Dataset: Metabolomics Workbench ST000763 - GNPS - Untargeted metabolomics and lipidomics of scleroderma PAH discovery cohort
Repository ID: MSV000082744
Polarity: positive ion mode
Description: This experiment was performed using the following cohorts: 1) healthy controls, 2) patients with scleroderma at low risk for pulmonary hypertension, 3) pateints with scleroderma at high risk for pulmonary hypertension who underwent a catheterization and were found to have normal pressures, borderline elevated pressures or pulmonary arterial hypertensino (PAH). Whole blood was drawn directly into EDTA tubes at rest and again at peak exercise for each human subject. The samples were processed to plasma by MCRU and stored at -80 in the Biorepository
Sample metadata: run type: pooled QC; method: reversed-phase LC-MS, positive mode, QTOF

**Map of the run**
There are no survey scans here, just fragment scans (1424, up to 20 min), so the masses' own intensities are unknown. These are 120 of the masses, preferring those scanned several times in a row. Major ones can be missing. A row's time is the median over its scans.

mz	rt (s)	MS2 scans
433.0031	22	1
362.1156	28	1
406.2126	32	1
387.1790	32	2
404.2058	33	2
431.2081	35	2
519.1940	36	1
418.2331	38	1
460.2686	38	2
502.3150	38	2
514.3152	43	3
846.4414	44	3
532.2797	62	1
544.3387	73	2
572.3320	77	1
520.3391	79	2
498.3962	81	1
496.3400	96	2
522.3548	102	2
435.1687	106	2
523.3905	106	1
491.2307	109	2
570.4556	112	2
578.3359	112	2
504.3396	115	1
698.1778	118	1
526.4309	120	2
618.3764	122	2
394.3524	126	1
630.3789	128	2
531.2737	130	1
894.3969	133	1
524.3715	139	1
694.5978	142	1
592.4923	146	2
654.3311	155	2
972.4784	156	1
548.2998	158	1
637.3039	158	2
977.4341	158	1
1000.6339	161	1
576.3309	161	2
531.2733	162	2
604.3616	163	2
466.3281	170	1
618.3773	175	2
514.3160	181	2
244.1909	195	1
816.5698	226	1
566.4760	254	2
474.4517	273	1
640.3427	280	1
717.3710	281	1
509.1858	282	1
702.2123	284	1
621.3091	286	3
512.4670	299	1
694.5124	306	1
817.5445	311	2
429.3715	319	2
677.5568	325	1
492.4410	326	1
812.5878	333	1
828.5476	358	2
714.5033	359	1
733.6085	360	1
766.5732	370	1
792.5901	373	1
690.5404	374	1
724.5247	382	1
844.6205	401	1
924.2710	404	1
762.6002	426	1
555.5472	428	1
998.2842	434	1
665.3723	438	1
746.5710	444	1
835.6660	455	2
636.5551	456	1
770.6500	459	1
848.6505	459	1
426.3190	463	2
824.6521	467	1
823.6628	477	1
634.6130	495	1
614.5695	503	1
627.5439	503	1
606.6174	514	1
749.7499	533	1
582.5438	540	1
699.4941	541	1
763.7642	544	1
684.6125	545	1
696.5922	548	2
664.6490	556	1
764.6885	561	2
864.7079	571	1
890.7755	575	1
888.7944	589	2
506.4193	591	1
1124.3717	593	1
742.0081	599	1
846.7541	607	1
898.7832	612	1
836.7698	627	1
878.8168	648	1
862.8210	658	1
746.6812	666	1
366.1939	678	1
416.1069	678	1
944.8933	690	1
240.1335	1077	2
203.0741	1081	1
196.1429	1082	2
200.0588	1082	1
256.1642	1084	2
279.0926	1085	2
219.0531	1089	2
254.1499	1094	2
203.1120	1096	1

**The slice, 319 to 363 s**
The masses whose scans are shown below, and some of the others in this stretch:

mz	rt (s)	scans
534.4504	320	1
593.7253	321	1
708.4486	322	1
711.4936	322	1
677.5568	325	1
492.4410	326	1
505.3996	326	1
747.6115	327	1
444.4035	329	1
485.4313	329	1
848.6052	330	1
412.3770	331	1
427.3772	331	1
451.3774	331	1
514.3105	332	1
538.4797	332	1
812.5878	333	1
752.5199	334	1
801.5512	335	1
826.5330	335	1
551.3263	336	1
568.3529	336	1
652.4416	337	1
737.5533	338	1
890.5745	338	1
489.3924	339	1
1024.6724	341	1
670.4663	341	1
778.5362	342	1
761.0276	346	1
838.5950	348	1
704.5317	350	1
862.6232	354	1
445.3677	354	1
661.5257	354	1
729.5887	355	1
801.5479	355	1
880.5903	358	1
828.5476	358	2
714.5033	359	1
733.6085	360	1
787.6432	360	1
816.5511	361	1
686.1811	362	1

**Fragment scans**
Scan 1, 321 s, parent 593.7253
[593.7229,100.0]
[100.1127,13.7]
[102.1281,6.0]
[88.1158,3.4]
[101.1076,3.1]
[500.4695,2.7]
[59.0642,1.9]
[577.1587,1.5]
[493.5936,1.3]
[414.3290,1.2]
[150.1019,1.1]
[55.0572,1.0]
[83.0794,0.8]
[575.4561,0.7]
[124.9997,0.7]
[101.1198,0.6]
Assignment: By mass alone: 150.1019 C8H12N3+, 102.1281 C6H16N+, 101.1076 C5H13N2+, 100.1127 C6H14N+.

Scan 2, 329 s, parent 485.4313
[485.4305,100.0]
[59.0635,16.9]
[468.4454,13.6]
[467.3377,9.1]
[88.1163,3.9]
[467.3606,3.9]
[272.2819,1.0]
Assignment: The ion is C28H57N2O4+. This ion alone may not settle the call.

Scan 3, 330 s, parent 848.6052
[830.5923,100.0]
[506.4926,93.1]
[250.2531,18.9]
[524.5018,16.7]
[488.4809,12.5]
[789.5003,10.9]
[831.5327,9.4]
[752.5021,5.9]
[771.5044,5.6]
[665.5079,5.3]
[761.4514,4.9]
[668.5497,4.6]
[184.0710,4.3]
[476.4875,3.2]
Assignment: Losses from the precursor: C12H20O10 to 524.5018. Ion formula probably C45H86NO13+. Likely class: Sphingolipids. This scan alone may not settle the call.

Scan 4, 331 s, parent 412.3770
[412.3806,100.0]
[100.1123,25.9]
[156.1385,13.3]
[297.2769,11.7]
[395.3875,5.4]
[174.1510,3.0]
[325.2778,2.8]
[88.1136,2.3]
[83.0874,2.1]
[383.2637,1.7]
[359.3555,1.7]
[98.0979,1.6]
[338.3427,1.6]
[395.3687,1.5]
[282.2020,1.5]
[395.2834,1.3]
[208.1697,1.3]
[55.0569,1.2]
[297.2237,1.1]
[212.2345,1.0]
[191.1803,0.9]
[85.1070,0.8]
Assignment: By mass alone: 156.1385 C9H18NO+, 100.1123 C6H14N+.

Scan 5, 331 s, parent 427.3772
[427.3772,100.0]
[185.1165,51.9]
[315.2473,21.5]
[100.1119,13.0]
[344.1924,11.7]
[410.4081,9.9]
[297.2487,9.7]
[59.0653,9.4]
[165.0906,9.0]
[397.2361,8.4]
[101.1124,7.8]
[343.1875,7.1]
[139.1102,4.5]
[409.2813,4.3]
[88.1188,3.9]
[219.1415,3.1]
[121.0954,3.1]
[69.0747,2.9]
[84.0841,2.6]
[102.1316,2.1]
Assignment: The ion is C26H51O4+. This scan alone may not settle the call.

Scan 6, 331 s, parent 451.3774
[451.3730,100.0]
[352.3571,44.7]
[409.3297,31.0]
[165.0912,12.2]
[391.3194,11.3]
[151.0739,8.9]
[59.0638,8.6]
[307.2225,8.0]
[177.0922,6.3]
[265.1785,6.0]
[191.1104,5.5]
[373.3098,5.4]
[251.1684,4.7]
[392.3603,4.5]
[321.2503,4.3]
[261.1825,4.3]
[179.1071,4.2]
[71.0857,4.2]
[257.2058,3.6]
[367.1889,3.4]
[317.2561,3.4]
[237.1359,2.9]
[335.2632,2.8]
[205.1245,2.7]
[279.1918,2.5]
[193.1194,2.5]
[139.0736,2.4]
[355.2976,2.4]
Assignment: Losses from the precursor: C3H6 to 409.3297. By mass alone: 71.0857 C5H11+.

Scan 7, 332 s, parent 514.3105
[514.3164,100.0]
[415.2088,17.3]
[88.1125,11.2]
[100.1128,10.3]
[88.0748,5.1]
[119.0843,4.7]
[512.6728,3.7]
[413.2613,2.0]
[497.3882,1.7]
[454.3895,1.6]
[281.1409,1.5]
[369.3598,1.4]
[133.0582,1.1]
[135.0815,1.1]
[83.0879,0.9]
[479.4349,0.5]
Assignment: By mass alone: 135.0815 C9H11O+, 100.1128 C6H14N+, 88.1125 C5H14N+, 88.0748 C4H10NO+.

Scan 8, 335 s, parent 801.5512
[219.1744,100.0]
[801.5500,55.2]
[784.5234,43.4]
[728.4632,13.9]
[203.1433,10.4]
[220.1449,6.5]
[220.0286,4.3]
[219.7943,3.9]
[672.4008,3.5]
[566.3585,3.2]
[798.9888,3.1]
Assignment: Losses from the precursor: NH3 to 784.5234. Tentatively Irganox 3114, CC(C)(C)c1cc(Cn2c(=O)n(Cc3cc(C(C)(C)C)c(O)c(C(C)(C)C)c3)c(=O)n(Cc3cc(C(C)(C)C)c(O)c(C(C)(C)C)c3)c2=O)cc(C(C)(C)C)c1O (C48H69N3O6, [M+NH4]+). Likely class: Benzene and substituted derivatives.
Structure candidates for C48H69N3O6 [M+NH4]+, most likely first:
  Irganox 3114, CC(C)(C)c1cc(Cn2c(=O)n(Cc3cc(C(C)(C)C)c(O)c(C(C)(C)C)c3)c(=O)n(Cc3cc(C(C)(C)C)c(O)c(C(C)(C)C)c3)c2=O)cc(C(C)(C)C)c1O 0.66
  other 0.34

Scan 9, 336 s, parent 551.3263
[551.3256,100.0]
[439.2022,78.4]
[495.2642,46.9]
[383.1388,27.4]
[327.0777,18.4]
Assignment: Losses from the precursor: C4H8 to 495.2642. Tentatively bis(2,4-ditert-butylphenyl) phenyl phosphate, CC(C)(C)c1ccc(OP(=O)(Oc2ccccc2)Oc2ccc(C(C)(C)C)cc2C(C)(C)C)c(C(C)(C)C)c1 (C34H47O4P, [M+H]+). Likely class: Organic phosphoric acids and derivatives.
Structure candidates for C34H47O4P [M+H]+, most likely first:
  bis(2,4-ditert-butylphenyl) phenyl phosphate, CC(C)(C)c1ccc(OP(=O)(Oc2ccccc2)Oc2ccc(C(C)(C)C)cc2C(C)(C)C)c(C(C)(C)C)c1 0.55
  other 0.45

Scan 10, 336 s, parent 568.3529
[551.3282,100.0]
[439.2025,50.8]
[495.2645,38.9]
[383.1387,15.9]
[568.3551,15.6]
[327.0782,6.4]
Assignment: Comes out with scan 9, and together they fit one molecule, C34H47O4P, as [M+H]+ there and [M+NH4]+ here. That would make the ion C34H51NO4P+.
Structure candidates for C34H47O4P [M+NH4]+, most likely first:
  bis(2,4-ditert-butylphenyl) phenyl phosphate, CC(C)(C)c1ccc(OP(=O)(Oc2ccccc2)Oc2ccc(C(C)(C)C)cc2C(C)(C)C)c(C(C)(C)C)c1 0.22
  CC(C)(C)c1ccc(OP(=O)(Oc2ccc(C(C)(C)C)cc2)Oc2ccc(C(C)(C)C)cc2C(C)(C)C)cc1 (in silico) 0.12
  other 0.66

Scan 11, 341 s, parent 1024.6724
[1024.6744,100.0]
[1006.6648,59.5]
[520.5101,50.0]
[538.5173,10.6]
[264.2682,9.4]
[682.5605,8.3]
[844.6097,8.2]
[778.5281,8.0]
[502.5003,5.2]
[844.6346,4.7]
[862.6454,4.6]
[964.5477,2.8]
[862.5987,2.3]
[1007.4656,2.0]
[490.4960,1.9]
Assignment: Losses from the precursor: H2O to 1006.6648, C6H12O6 to 844.6097. Ion C52H98NO18+, likely [M+H]+ of C52H97NO18; structure open. Likely class: Sphingolipids.
Structure candidates for C52H97NO18 [M+H]+, most likely first:
  CCCCCCCCCCCCCC=CC(O)C(COC1OC(CO)C(OC2OC(CO)C(OC3OC(CO)C(O)C(O)C3O)C(O)C2O)C(O)C1O)NC(=O)CCCCCCCCCCCCCCC 0.27
  iGb3Cer d18:1/16:0, CCCCCCCCCCCCCC=CC(O)C(COC1OC(CO)C(OC2OC(CO)C(O)C(OC3OC(CO)C(O)C(O)C3O)C2O)C(O)C1O)NC(=O)CCCCCCCCCCCCCCC 0.07
  CCCCCCCCCCCCCC=CC(O)C(COC1OC(COC2OC(COC3OC(CO)C(O)C(O)C3O)C(O)C(O)C2O)C(O)C(O)C1O)NC(=O)CCCCCCCCCCCCCCC 0.04
  other 0.62

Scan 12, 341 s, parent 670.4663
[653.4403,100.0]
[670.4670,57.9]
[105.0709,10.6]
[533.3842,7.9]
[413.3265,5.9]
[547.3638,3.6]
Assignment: Losses from the precursor: NH3 to 653.4403. [M+NH4]+ of C40H60O7; a weak lead is CCCCCCCCCCCCCCCCCC(=O)OCC(O)C1OC(c2ccc(C)cc2)OC2COC(c3ccc(C)cc3)OC21 or something close to it.

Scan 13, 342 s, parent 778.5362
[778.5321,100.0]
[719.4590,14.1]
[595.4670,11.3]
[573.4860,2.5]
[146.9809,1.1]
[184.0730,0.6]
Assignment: Ion formula probably C42H78NNaO8P+.

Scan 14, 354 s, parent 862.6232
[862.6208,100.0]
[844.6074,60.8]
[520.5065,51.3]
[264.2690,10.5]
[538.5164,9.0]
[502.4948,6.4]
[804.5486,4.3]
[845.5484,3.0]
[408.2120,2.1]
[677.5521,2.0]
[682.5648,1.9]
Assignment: Losses from the precursor: C12H20O10 to 538.5164. Tentatively the lipid Hex2Cer 34:1;O2 (C46H87NO13, [M+H]+).

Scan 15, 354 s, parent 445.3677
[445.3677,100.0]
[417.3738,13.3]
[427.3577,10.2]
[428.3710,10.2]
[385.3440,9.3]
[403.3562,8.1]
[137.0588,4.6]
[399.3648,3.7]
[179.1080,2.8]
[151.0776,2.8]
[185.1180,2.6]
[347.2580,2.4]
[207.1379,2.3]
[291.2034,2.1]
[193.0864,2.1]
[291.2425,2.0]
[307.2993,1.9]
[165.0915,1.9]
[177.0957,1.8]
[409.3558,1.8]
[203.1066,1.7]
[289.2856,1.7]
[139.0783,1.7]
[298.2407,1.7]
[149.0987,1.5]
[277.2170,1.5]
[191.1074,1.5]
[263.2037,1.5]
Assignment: Losses from the precursor: H2O to 427.3577, CO to 417.3738, C2H2O to 403.3562, CH2O2 to 399.3648. The ion is C29H49O3+.

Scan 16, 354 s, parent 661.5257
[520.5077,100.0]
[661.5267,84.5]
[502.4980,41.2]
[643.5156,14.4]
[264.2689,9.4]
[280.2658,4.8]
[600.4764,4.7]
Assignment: Losses from the precursor: H2O to 643.5156, C2H8NO4P to 520.5077. Likely the lipid PE-Cer 34:1;O2 (C36H73N2O6P, [M+H]+).

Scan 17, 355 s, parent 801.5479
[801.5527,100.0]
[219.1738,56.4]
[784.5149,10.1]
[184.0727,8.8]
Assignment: Tentatively Irganox 3114, CC(C)(C)c1cc(Cn2c(=O)n(Cc3cc(C(C)(C)C)c(O)c(C(C)(C)C)c3)c(=O)n(Cc3cc(C(C)(C)C)c(O)c(C(C)(C)C)c3)c2=O)cc(C(C)(C)C)c1O (C48H69N3O6, [M+NH4]+). Likely class: Benzene and substituted derivatives.
Structure candidates for C48H69N3O6 [M+NH4]+, most likely first:
  Irganox 3114, CC(C)(C)c1cc(Cn2c(=O)n(Cc3cc(C(C)(C)C)c(O)c(C(C)(C)C)c3)c(=O)n(Cc3cc(C(C)(C)C)c(O)c(C(C)(C)C)c3)c2=O)cc(C(C)(C)C)c1O 0.64
  other 0.36

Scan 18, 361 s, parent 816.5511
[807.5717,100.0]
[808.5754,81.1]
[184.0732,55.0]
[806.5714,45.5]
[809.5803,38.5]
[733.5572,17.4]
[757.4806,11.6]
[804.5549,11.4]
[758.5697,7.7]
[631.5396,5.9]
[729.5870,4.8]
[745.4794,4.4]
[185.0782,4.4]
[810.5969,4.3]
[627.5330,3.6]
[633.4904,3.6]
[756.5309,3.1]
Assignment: Losses from the precursor: C3H9N to 757.4806. Ion formula probably C45H80NNaO8P+. This scan alone may not settle the call.

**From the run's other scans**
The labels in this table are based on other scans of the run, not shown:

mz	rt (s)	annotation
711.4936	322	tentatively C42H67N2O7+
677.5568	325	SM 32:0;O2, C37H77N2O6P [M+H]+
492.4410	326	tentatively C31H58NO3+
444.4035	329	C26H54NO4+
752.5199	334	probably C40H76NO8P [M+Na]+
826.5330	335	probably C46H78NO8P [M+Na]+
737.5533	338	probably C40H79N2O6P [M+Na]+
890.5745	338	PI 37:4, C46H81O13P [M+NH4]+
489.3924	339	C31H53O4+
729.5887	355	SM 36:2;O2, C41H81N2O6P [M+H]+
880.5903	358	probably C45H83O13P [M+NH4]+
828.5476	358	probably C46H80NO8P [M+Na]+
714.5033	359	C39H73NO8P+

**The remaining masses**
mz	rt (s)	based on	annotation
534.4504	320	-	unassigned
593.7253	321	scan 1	unassigned
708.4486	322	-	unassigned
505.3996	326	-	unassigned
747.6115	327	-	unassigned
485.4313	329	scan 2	probably C28H57N2O4+
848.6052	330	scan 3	tentatively C45H86NO13+
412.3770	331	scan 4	unassigned
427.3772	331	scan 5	probably C26H51O4+
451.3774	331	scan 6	unassigned
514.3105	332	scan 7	unassigned
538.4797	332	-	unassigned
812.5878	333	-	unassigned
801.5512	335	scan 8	tentatively Irganox 3114, C48H69N3O6 [M+NH4]+, usually a lab contaminant
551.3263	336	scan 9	tentatively bis(2,4-ditert-butylphenyl) phenyl phosphate, C34H47O4P [M+H]+, usually a lab contaminant
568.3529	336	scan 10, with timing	probably [M+NH4]+ of the molecule that gives 551.3263 (tentatively bis(2,4-ditert-butylphenyl) phenyl phosphate), usually a lab contaminant
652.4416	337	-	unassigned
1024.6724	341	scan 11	probably C52H97NO18 [M+H]+
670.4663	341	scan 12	tentatively CCCCCCCCCCCCCCCCCC(=O)OCC(O)C1OC(c2ccc(C)cc2)OC2COC(c3ccc(C)cc3)OC21 or an isomer, C40H60O7 [M+NH4]+, usually a lab contaminant
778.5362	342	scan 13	tentatively C42H78NNaO8P+
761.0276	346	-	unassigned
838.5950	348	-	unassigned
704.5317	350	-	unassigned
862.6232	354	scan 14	tentatively Hex2Cer 34:1;O2, C46H87NO13 [M+H]+
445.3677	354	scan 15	probably C29H49O3+
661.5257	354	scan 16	likely PE-Cer 34:1;O2, C36H73N2O6P [M+H]+
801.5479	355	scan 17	tentatively Irganox 3114, C48H69N3O6 [M+NH4]+, usually a lab contaminant
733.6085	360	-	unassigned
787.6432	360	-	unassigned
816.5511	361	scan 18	tentatively C45H80NNaO8P+
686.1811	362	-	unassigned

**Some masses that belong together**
- At 336 s, 2 masses probably come from one molecule, tentatively bis(2,4-ditert-butylphenyl) phenyl phosphate (C34H47O4P), usually a lab contaminant: 551.3263 [M+H]+ and 568.3529 [M+NH4]+.